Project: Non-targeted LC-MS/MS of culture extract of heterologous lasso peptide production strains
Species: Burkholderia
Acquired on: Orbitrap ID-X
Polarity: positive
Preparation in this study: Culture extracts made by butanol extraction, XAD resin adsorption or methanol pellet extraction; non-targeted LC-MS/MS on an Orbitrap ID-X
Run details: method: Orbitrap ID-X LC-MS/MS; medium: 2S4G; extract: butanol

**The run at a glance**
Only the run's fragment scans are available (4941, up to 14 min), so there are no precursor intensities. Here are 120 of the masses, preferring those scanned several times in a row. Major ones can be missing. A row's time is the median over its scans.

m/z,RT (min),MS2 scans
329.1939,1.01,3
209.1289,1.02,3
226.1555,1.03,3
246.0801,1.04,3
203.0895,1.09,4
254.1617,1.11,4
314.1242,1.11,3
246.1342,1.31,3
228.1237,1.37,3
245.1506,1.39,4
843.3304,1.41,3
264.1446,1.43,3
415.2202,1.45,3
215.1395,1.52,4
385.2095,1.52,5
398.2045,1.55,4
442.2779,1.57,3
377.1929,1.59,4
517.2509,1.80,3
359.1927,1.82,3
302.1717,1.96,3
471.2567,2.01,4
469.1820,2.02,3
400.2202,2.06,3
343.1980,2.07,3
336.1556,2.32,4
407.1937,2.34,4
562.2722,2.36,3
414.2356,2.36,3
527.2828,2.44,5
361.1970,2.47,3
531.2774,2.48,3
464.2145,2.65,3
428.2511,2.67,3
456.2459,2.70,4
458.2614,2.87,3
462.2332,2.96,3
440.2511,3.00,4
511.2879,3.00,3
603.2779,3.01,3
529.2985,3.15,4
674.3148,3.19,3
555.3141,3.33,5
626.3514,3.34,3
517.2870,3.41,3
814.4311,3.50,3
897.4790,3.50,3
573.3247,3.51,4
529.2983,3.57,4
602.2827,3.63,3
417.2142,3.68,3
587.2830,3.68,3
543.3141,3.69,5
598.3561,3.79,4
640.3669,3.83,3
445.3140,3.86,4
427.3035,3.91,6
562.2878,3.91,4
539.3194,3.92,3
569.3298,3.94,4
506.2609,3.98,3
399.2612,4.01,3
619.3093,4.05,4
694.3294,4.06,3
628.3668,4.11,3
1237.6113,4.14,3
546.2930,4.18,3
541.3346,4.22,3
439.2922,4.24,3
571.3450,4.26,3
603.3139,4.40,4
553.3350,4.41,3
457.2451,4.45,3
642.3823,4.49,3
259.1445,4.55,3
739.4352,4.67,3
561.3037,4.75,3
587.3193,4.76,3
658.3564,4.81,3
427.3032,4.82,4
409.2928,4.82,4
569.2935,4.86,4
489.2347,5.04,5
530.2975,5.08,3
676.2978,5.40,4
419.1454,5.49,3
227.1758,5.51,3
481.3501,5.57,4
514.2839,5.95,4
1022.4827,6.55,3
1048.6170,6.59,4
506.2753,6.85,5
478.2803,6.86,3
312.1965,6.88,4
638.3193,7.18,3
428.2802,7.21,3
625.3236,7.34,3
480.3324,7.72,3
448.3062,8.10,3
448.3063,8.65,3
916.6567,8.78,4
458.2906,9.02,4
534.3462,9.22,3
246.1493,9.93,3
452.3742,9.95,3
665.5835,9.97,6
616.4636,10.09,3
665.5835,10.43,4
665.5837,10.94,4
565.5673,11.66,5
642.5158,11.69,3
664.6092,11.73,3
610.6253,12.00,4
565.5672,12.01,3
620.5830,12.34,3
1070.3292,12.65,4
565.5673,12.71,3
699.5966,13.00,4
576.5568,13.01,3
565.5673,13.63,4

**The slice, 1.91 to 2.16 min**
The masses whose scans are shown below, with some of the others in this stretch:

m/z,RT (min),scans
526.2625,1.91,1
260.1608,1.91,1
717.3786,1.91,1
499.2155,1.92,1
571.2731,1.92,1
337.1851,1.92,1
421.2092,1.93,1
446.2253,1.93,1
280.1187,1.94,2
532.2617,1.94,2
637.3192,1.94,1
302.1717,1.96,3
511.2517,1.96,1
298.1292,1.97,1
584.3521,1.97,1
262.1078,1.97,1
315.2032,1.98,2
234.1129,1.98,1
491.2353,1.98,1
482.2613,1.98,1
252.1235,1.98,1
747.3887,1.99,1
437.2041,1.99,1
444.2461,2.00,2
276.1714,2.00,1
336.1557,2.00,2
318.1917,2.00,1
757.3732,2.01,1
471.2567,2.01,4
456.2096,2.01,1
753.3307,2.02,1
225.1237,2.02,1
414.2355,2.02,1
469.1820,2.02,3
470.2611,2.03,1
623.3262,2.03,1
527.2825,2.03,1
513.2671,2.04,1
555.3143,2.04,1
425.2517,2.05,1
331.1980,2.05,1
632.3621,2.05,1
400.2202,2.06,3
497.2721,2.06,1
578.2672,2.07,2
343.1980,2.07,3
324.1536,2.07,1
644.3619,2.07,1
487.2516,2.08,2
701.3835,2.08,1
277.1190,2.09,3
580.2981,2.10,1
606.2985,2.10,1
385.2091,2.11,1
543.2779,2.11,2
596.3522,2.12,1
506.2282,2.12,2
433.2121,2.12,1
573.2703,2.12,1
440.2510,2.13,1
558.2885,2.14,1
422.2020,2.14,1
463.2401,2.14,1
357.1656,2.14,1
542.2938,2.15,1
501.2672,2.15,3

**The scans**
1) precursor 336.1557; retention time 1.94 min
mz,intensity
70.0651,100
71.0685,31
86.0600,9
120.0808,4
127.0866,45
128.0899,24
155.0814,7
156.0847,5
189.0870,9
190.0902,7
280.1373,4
Tentatively Gly-Pro-Tyr, NCC(=O)N1CCCC1C(=O)NC(Cc1ccc(O)cc1)C(=O)O or a related isomer (C16H21N3O5, [M+H]+). Confidence 0.65.
Annotated peaks: 70.0651: C4H8N+ | 86.0600: C4H8NO+ | 120.0808: C8H10N+ | 127.0866: C6H11N2O+ | 155.0814: C7H11N2O2+ | 189.0870: C7H13N2O4+

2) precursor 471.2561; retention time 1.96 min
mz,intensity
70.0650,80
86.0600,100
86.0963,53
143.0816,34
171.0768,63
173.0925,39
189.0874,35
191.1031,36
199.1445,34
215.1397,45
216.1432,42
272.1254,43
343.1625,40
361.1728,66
C20H35N6O7+; most likely C20H34N6O7 as [M+H]+. No structure assigned. Confidence 0.85. Class: Polypeptides. This scan alone may not settle the call.
Annotated peaks: 70.0650: C4H8N+ | 86.0600: C4H8NO+ | 86.0963: C5H12N+ | 143.0816: C6H11N2O2+ | 171.0768: C7H11N2O3+ | 173.0925: C7H13N2O3+ | 189.0874: C7H13N2O4+ | 191.1031: C7H15N2O4+ | 199.1445: C10H19N2O2+ | 215.1397: C10H19N2O3+ | 272.1254: C13H20O6+• | 361.1728: C14H25N4O7+

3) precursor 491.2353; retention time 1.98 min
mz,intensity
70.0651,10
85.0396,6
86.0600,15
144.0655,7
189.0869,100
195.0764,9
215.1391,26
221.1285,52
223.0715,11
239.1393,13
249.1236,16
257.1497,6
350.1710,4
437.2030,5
By mass alone: 144.0655 C6H10NO3+, 86.0600 C4H8NO+, 85.0396 C3H5N2O+, 70.0651 C4H8N+. Candidate ion formulas, none certain: C20H35N4O10+ 0.34.

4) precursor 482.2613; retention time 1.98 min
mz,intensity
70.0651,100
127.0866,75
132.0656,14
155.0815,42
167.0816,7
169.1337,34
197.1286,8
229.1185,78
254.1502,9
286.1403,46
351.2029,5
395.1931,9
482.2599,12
C22H36N5O7+; most likely C22H35N5O7 as [M+H]+. No structure assigned. Confidence 1.00. Class: Polypeptides.
Candidates for C22H35N5O7 [M+H]+, with the chance of each: 20% CC(C)C(NC(=O)C1CCCN1)C(=O)NCC(=O)N1CCCC1C(=O)N1CC(O)CC1C(=O)O (in silico) | 80% something else
Annotated peaks: 70.0651: C4H8N+ | 127.0866: C6H11N2O+ | 132.0656: C5H10NO3+ | 155.0815: C7H11N2O2+ | 167.0816: C8H11N2O2+ | 169.1337: C9H17N2O+ | 197.1286: C10H17N2O2+ | 229.1185: C10H17N2O4+ | 254.1502: C12H20N3O3+ | 286.1403: C12H20N3O5+ | 351.2029: C17H27N4O4+ | 395.1931: C18H27N4O6+ (C4H9NO lost) | 482.2599: C22H36N5O7+ (precursor)

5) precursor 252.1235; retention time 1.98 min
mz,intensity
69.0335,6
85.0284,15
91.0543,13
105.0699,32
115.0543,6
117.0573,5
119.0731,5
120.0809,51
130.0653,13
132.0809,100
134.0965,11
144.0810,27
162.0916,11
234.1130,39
Composition C13H18NO4+; not identified further. Confidence 1.00.
Annotated peaks: 69.0335: C4H5O+ | 85.0284: C4H5O2+ | 91.0543: C7H7+ | 105.0699: C8H9+ | 115.0543: C9H7+ | 120.0809: C8H10N+ | 130.0653: C9H8N+ | 132.0809: C9H10N+ | 134.0965: C9H12N+ | 144.0810: C10H10N+ | 162.0916: C10H12NO+ (C3H6O3 lost) | 234.1130: C13H16NO3+ (H2O lost)

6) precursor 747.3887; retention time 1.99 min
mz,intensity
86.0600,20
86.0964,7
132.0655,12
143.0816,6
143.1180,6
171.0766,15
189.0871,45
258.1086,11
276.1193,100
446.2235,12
By mass alone: 171.0766 C7H11N2O3+, 143.1180 C7H15N2O+, 143.0816 C6H11N2O2+, 132.0655 C5H10NO3+, 86.0964 C5H12N+, 86.0600 C4H8NO+.

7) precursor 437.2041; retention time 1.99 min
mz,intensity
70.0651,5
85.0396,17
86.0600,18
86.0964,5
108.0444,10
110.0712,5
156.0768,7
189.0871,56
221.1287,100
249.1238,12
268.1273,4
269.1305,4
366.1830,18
Tentative composition C20H29N4O7+. Confidence 0.51.
Annotated peaks: 70.0651: C4H8N+ | 85.0396: C3H5N2O+ | 86.0600: C4H8NO+ | 86.0964: C5H12N+ | 108.0444: C6H6NO+ | 110.0712: C5H8N3+ | 156.0768: C6H10N3O2+ | 189.0871: C7H13N2O4+ | 221.1287: C12H17N2O2+ | 249.1238: C13H17N2O3+

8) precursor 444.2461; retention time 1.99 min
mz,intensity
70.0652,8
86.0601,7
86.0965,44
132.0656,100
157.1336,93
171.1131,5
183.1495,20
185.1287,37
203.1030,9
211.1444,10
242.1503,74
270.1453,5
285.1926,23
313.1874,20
C19H34N5O7+; most likely C19H33N5O7 as [M+H]+. No structure assigned. This scan alone may not settle the call. Confidence 0.74.
Annotated peaks: 70.0652: C4H8N+ | 86.0601: C4H8NO+ | 86.0965: C5H12N+ | 132.0656: C5H10NO3+ | 157.1336: C8H17N2O+ | 171.1131: C8H15N2O2+ | 183.1495: C10H19N2O+ | 185.1287: C9H17N2O2+ | 203.1030: C8H15N2O4+ | 211.1444: C11H19N2O2+ | 242.1503: C11H20N3O3+ | 270.1453: C12H20N3O4+ | 285.1926: C13H25N4O3+ | 313.1874: C14H25N4O4+

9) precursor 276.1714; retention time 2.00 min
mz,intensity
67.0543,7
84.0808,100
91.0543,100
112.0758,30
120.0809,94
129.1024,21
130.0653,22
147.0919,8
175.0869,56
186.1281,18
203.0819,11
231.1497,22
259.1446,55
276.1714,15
C15H22N3O2+; most likely C15H21N3O2 as [M+H]+. No structure assigned. Confidence 0.97. Class: Carboxylic acids and derivatives.
Candidates for C15H21N3O2 [M+H]+, with the chance of each: 17% 3-(4-aminobutyl)-6-benzylpiperazine-2,5-dione, NCCCCC1NC(=O)C(Cc2ccccc2)NC1=O | 5% CC(C)(N)CC1NC(=O)C(Cc2ccccc2)NC1=O (in silico) | 78% something else
Annotated peaks: 67.0543: C5H7+ | 84.0808: C5H10N+ | 91.0543: C7H7+ | 112.0758: C6H10NO+ | 120.0809: C8H10N+ | 129.1024: C6H13N2O+ | 130.0653: C9H8N+ | 147.0919: C9H11N2+ | 175.0869: C10H11N2O+ | 186.1281: C13H16N+ (C2H6N2O2 lost) | 203.0819: C11H11N2O2+ (C4H11N lost) | 231.1497: C14H19N2O+ (CH3NO lost) | 259.1446: C15H19N2O2+ (NH3 lost) | 276.1714: C15H22N3O2+ (precursor)

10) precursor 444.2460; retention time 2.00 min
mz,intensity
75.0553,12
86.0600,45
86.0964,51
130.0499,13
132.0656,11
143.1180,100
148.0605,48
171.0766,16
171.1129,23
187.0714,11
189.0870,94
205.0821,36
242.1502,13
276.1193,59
C19H34N5O7+; most likely C19H33N5O7 as [M+H]+. No structure assigned. This scan alone may not settle the call. Confidence 0.81.
Annotated peaks: 75.0553: C2H7N2O+ | 86.0600: C4H8NO+ | 86.0964: C5H12N+ | 130.0499: C5H8NO3+ | 132.0656: C5H10NO3+ | 143.1180: C7H15N2O+ | 148.0605: C5H10NO4+ | 171.0766: C7H11N2O3+ | 171.1129: C8H15N2O2+ | 187.0714: C7H11N2O4+ | 189.0870: C7H13N2O4+ | 205.0821: C7H13N2O5+ | 242.1502: C11H20N3O3+ | 276.1193: C10H18N3O6+

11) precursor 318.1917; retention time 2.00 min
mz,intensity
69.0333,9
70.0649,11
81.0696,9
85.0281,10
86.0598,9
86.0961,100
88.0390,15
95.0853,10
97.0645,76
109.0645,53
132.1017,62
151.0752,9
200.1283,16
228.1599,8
C15H28NO6+; most likely C15H27NO6 as [M+H]+. No structure assigned. Confidence 0.82.
Annotated peaks: 69.0333: C4H5O+ | 70.0649: C4H8N+ | 81.0696: C6H9+ | 85.0281: C4H5O2+ | 86.0598: C4H8NO+ | 86.0961: C5H12N+ | 88.0390: C3H6NO2+ | 95.0853: C7H11+ | 97.0645: C6H9O+ | 109.0645: C7H9O+ | 132.1017: C6H14NO2+ | 151.0752: C9H11O2+ | 200.1283: C10H18NO3+ | 228.1599: C12H22NO3+ (C3H6O3 lost)

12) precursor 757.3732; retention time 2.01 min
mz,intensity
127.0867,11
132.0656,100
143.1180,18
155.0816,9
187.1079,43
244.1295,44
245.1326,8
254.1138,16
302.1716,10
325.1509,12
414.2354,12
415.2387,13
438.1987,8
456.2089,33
By mass alone: 155.0816 C7H11N2O2+, 143.1180 C7H15N2O+, 132.0656 C5H10NO3+, 127.0867 C6H11N2O+.

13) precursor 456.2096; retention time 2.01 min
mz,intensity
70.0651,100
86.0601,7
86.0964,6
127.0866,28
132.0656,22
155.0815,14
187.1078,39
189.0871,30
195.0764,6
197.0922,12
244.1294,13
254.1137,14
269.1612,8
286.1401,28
C19H30N5O8+; most likely C19H29N5O8 as [M+H]+. No structure assigned. Confidence 0.96.
Annotated peaks: 70.0651: C4H8N+ | 86.0601: C4H8NO+ | 86.0964: C5H12N+ | 127.0866: C6H11N2O+ | 132.0656: C5H10NO3+ | 155.0815: C7H11N2O2+ | 187.1078: C8H15N2O3+ | 189.0871: C7H13N2O4+ | 195.0764: C9H11N2O3+ | 197.0922: C9H13N2O3+ | 244.1294: C10H18N3O4+ | 254.1137: C11H16N3O4+ | 269.1612: C12H21N4O3+ | 286.1401: C12H20N3O5+

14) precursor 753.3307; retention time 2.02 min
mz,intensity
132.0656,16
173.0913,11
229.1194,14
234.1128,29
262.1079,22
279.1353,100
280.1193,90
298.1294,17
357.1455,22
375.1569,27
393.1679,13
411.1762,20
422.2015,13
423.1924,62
By mass alone: 132.0656 C5H10NO3+.

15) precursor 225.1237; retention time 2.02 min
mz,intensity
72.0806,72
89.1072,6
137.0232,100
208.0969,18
Composition C11H17N2O3+; not identified further. Confidence 1.00.
Annotated peaks: 72.0806: C4H10N+ | 89.1072: C4H13N2+ | 137.0232: C7H5O3+ (C4H12N2 lost) | 208.0969: C11H14NO3+ (NH3 lost)

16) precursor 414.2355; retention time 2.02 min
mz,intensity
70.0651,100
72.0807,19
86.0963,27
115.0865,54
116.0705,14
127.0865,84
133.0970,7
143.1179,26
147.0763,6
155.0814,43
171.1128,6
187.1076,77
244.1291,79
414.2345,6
Tentatively CC(N)C(=O)NC(C(=O)NCC(=O)N1CCCC1C(=O)NC(C)C(=O)O)C(C)C or a related isomer (C18H31N5O6, [M+H]+). Confidence 0.51.
Candidates for C18H31N5O6 [M+H]+, with the chance of each: 39% CC(N)C(=O)NC(C(=O)NCC(=O)N1CCCC1C(=O)NC(C)C(=O)O)C(C)C | 3% CC(NC(=O)C1CCCN1C(=O)CNC(=O)C(C)NC(=O)C(N)C(C)C)C(=O)O (in silico) | 58% something else
Annotated peaks: 70.0651: C4H8N+ | 72.0807: C4H10N+ | 86.0963: C5H12N+ | 115.0865: C5H11N2O+ | 116.0705: C5H10NO2+ | 127.0865: C6H11N2O+ | 133.0970: C5H13N2O2+ | 143.1179: C7H15N2O+ | 147.0763: C5H11N2O3+ | 155.0814: C7H11N2O2+ | 171.1128: C8H15N2O2+ | 187.1076: C8H15N2O3+ | 244.1291: C10H18N3O4+ | 414.2345: C18H32N5O6+ (precursor)

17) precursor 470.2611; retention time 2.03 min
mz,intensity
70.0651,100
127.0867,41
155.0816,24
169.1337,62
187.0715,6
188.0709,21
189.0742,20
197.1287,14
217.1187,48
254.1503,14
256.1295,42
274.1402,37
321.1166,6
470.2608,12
C21H36N5O7+; most likely C21H35N5O7 as [M+H]+. No structure assigned. Confidence 0.91. Class: Polypeptides.
Candidates for C21H35N5O7 [M+H]+, with the chance of each: 13% CC(C)C(NC(=O)C1CCCN1)C(=O)NCC(=O)N1CCCC1C(=O)NC(C(=O)O)C(C)O (in silico) | 87% something else
Annotated peaks: 70.0651: C4H8N+ | 127.0867: C6H11N2O+ | 155.0816: C7H11N2O2+ | 169.1337: C9H17N2O+ | 187.0715: C7H11N2O4+ | 188.0709: C11H10NO2+ | 197.1287: C10H17N2O2+ | 217.1187: C9H17N2O4+ | 254.1503: C12H20N3O3+ | 256.1295: C11H18N3O4+ | 274.1402: C11H20N3O5+ | 470.2608: C21H36N5O7+ (precursor)

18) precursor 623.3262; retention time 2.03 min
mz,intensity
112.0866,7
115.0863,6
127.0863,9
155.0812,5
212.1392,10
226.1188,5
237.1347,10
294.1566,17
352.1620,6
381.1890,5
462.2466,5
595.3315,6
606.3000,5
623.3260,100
Composition C26H43N10O8+; not identified further. Confidence 0.97. Class: Carboxylic acids and derivatives.
Annotated peaks: 112.0866: C5H10N3+ | 115.0863: C5H11N2O+ | 127.0863: C6H11N2O+ | 155.0812: C7H11N2O2+ | 212.1392: C10H18N3O2+ | 226.1188: C10H16N3O3+ | 237.1347: C11H17N4O2+ | 294.1566: C13H20N5O3+ | 352.1620: C15H22N5O5+ | 381.1890: C16H25N6O5+ | 462.2466: C21H32N7O5+ | 595.3315: C25H43N10O7+ (CO lost) | 606.3000: C26H40N9O8+ (NH3 lost) | 623.3260: C26H43N10O8+ (precursor)

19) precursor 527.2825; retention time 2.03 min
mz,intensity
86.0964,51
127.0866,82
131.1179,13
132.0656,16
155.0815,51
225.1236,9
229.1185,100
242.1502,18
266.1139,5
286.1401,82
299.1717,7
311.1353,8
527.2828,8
C23H39N6O8+; most likely C23H38N6O8 as [M+H]+. No structure assigned. Confidence 0.93.
Candidates for C23H38N6O8 [M+H]+, with the chance of each: 9% CC(C)CC(NC(=O)CN)C(=O)NC(C)C(=O)NCC(=O)N1CCCC1C(=O)N1C(O)CCC1C(=O)O | 5% CC(C)CC(NC(=O)CN)C(=O)NC(C)C(=O)NCC(=O)N1CCCC1C(=O)N1CC(O)CC1C(=O)O (in silico) | 86% something else
Annotated peaks: 86.0964: C5H12N+ | 127.0866: C6H11N2O+ | 131.1179: C6H15N2O+ | 132.0656: C5H10NO3+ | 155.0815: C7H11N2O2+ | 225.1236: C11H17N2O3+ | 229.1185: C10H17N2O4+ | 242.1502: C11H20N3O3+ | 266.1139: C12H16N3O4+ | 286.1401: C12H20N3O5+ | 299.1717: C13H23N4O4+ | 311.1353: C13H19N4O5+ | 527.2828: C23H39N6O8+ (precursor)

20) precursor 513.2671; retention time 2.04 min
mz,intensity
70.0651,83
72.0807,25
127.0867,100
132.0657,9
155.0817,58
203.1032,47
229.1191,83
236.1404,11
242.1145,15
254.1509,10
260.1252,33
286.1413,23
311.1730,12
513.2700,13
C22H37N6O8+; most likely C22H36N6O8 as [M+H]+. No structure assigned. Confidence 0.73.
Candidates for C22H36N6O8 [M+H]+, with the chance of each: 15% CC(C)C(NC(=O)C1CCCN1C(=O)CN)C(=O)NCC(=O)N1CCCC1C(=O)NC(CO)C(=O)O | 9% CC(NC(=O)C1CC(O)CN1C(=O)CNC(=O)C(NC(=O)C1CCCN1C(=O)CN)C(C)C)C(=O)O (in silico) | 76% something else
Annotated peaks: 70.0651: C4H8N+ | 72.0807: C4H10N+ | 127.0867: C6H11N2O+ | 132.0657: C5H10NO3+ | 155.0817: C7H11N2O2+ | 236.1404: C12H18N3O2+ | 242.1145: C10H16N3O4+ | 254.1509: C12H20N3O3+ | 286.1413: C14H22O6+• | 311.1730: C16H25NO5+• | 513.2700: C22H37N6O8+ (precursor)

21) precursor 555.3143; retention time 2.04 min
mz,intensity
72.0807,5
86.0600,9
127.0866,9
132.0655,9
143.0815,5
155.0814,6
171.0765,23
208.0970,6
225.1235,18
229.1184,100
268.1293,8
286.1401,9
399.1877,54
By mass alone: 171.0765 C7H11N2O3+, 155.0814 C7H11N2O2+, 143.0815 C6H11N2O2+, 132.0655 C5H10NO3+, 127.0866 C6H11N2O+, 86.0600 C4H8NO+, 72.0807 C4H10N+. Candidate ion formulas, none certain: C25H43N6O8+ 0.49.

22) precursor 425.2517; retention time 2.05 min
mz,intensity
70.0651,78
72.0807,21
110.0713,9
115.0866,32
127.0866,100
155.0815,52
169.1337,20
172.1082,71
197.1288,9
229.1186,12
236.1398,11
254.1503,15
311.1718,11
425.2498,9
C19H33N6O5+; most likely C19H32N6O5 as [M+H]+. No structure assigned. Confidence 0.99. Class: Polypeptides.
Candidates for C19H32N6O5 [M+H]+, with the chance of each: 12% CC(C)C(NC(=O)C1CCCN1C(=O)CN)C(=O)NCC(=O)N1CCCC1C(N)=O (in silico) | 88% something else
Annotated peaks: 70.0651: C4H8N+ | 72.0807: C4H10N+ | 110.0713: C5H8N3+ | 115.0866: C5H11N2O+ | 127.0866: C6H11N2O+ | 155.0815: C7H11N2O2+ | 169.1337: C9H17N2O+ | 172.1082: C7H14N3O2+ | 197.1288: C10H17N2O2+ | 229.1186: C10H17N2O4+ | 236.1398: C12H18N3O2+ | 254.1503: C12H20N3O3+ | 311.1718: C14H23N4O4+ | 425.2498: C19H33N6O5+ (precursor)

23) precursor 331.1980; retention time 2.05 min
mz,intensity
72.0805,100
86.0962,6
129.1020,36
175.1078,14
C14H27N4O5+; most likely C14H26N4O5 as [M+H]+. No structure assigned. Confidence 0.99.
Annotated peaks: 72.0805: C4H10N+ | 86.0962: C5H12N+ | 129.1020: C6H13N2O+ | 175.1078: C7H15N2O3+

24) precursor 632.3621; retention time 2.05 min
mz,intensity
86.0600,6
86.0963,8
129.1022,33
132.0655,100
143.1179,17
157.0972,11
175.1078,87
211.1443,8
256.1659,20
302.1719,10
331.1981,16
By mass alone: 157.0972 C7H13N2O2+, 143.1179 C7H15N2O+, 132.0655 C5H10NO3+, 129.1022 C6H13N2O+, 86.0963 C5H12N+, 86.0600 C4H8NO+.

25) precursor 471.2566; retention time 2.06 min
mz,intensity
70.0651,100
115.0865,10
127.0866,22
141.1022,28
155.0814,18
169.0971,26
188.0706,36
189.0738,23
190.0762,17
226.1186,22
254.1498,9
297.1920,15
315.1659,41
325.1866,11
C20H35N6O7+; most likely C20H34N6O7 as [M+H]+. No structure assigned. Confidence 0.88. Class: Polypeptides.
Annotated peaks: 70.0651: C4H8N+ | 115.0865: C5H11N2O+ | 127.0866: C6H11N2O+ | 141.1022: C7H13N2O+ | 155.0814: C7H11N2O2+ | 169.0971: C8H13N2O2+ | 188.0706: C11H10NO2+ | 226.1186: C10H16N3O3+ | 254.1498: C12H20N3O3+ | 315.1659: C13H23N4O5+ | 325.1866: C15H25N4O4+

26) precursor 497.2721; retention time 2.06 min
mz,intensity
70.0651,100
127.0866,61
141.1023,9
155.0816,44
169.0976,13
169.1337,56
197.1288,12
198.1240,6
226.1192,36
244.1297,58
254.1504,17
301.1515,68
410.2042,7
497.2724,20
C22H37N6O7+; most likely C22H36N6O7 as [M+H]+. No structure assigned. Confidence 0.78. Class: Polypeptides.
Annotated peaks: 70.0651: C4H8N+ | 127.0866: C6H11N2O+ | 141.1023: C7H13N2O+ | 155.0816: C7H11N2O2+ | 169.0976: C8H13N2O2+ | 169.1337: C9H17N2O+ | 197.1288: C10H17N2O2+ | 198.1240: C9H16N3O2+ | 226.1192: C10H16N3O3+ | 244.1297: C10H18N3O4+ | 254.1504: C12H20N3O3+ | 301.1515: C12H21N4O5+ | 410.2042: C18H28N5O6+ (C4H9NO lost) | 497.2724: C22H37N6O7+ (precursor)

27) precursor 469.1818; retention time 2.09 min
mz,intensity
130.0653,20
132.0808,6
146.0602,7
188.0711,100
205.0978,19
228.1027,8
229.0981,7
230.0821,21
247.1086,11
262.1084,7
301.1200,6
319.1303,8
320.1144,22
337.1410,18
C21H29N2O10+; most likely C21H28N2O10 as [M+H]+. No structure assigned. Confidence 0.99.
Annotated peaks: 130.0653: C9H8N+ | 132.0808: C9H10N+ | 146.0602: C9H8NO+ | 188.0711: C11H10NO2+ | 205.0978: C11H13N2O2+ | 228.1027: C14H14NO2+ | 229.0981: C13H13N2O2+ | 230.0821: C13H12NO3+ | 247.1086: C13H15N2O3+ | 262.1084: C14H16NO4+

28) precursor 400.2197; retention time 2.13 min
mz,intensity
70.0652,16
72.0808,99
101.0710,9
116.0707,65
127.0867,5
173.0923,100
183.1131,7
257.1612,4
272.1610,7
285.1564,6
Composition C17H30N5O6+; not identified further. May be an in-source fragment. Confidence 0.93.
Annotated peaks: 70.0652: C4H8N+ | 72.0808: C4H10N+ | 101.0710: C4H9N2O+ | 116.0707: C5H10NO2+ | 127.0867: C6H11N2O+ | 173.0923: C7H13N2O3+ | 183.1131: C9H15N2O2+ | 257.1612: C11H21N4O3+ | 272.1610: C12H22N3O4+ | 285.1564: C12H21N4O4+

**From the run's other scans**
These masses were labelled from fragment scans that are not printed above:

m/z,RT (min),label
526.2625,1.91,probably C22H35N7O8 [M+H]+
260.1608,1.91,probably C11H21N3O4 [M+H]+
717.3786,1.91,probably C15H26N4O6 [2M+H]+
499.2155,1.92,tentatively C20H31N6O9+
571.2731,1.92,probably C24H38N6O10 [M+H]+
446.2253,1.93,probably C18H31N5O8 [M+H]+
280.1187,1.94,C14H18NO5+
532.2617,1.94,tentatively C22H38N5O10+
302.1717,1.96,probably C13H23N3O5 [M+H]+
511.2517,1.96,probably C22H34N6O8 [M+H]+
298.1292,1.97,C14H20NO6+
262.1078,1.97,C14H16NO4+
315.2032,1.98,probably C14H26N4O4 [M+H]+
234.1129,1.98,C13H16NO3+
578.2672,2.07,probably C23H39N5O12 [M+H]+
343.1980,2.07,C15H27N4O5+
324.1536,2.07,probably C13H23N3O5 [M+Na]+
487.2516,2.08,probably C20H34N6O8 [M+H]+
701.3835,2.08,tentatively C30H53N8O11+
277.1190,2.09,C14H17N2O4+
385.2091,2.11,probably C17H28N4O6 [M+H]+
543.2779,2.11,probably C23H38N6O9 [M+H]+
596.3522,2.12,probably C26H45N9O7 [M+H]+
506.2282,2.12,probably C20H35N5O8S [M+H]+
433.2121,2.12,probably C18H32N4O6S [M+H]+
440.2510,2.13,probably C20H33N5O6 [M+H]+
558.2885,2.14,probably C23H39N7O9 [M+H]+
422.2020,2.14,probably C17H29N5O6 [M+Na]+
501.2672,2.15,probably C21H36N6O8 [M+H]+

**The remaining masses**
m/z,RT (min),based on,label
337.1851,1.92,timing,probably [M+Na]+ of the molecule that gives 315.2032 (C14H26N4O4)
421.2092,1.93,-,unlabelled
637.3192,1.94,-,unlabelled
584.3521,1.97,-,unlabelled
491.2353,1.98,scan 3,unlabelled
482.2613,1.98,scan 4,probably C22H35N5O7 [M+H]+
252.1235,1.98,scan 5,C13H18NO4+
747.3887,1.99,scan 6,unlabelled
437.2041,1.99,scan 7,tentatively C20H29N4O7+
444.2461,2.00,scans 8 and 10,probably C19H33N5O7 [M+H]+
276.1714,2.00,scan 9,probably C15H21N3O2 [M+H]+
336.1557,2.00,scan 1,"tentatively Gly-Pro-Tyr or an isomer, C16H21N3O5 [M+H]+"
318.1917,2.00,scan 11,probably C15H27NO6 [M+H]+
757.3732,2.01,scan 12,unlabelled
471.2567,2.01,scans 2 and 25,probably C20H34N6O7 [M+H]+
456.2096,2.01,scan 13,probably C19H29N5O8 [M+H]+
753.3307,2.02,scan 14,unlabelled
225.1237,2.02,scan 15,C11H17N2O3+
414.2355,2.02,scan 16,"tentatively CC(N)C(=O)NC(C(=O)NCC(=O)N1CCCC1C(=O)NC(C)C(=O)O)C(C)C or an isomer, C18H31N5O6 [M+H]+"
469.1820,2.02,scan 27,probably C21H28N2O10 [M+H]+
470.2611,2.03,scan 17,probably C21H35N5O7 [M+H]+
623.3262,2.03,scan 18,C26H43N10O8+
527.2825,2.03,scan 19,probably C23H38N6O8 [M+H]+
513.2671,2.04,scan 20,probably C22H36N6O8 [M+H]+
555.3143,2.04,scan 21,unlabelled
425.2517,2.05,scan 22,probably C19H32N6O5 [M+H]+
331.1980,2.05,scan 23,probably C14H26N4O5 [M+H]+
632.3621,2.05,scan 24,unlabelled
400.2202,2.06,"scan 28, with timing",probably [M+H]+ of the molecule that gives 422.2020 (C17H29N5O6)
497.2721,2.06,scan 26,probably C22H36N6O7 [M+H]+
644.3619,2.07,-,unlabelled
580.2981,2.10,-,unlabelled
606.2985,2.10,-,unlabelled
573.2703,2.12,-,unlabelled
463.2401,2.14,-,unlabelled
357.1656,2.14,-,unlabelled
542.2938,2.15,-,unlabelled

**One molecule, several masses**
- At 1.98 min, 2 masses probably come from one molecule, C14H26N4O4: 315.2032 [M+H]+ and 337.1851 [M+Na]+.
- At 2.14 min, 2 masses probably come from one molecule, C17H29N5O6: 422.2020 [M+Na]+ and 400.2202 [M+H]+.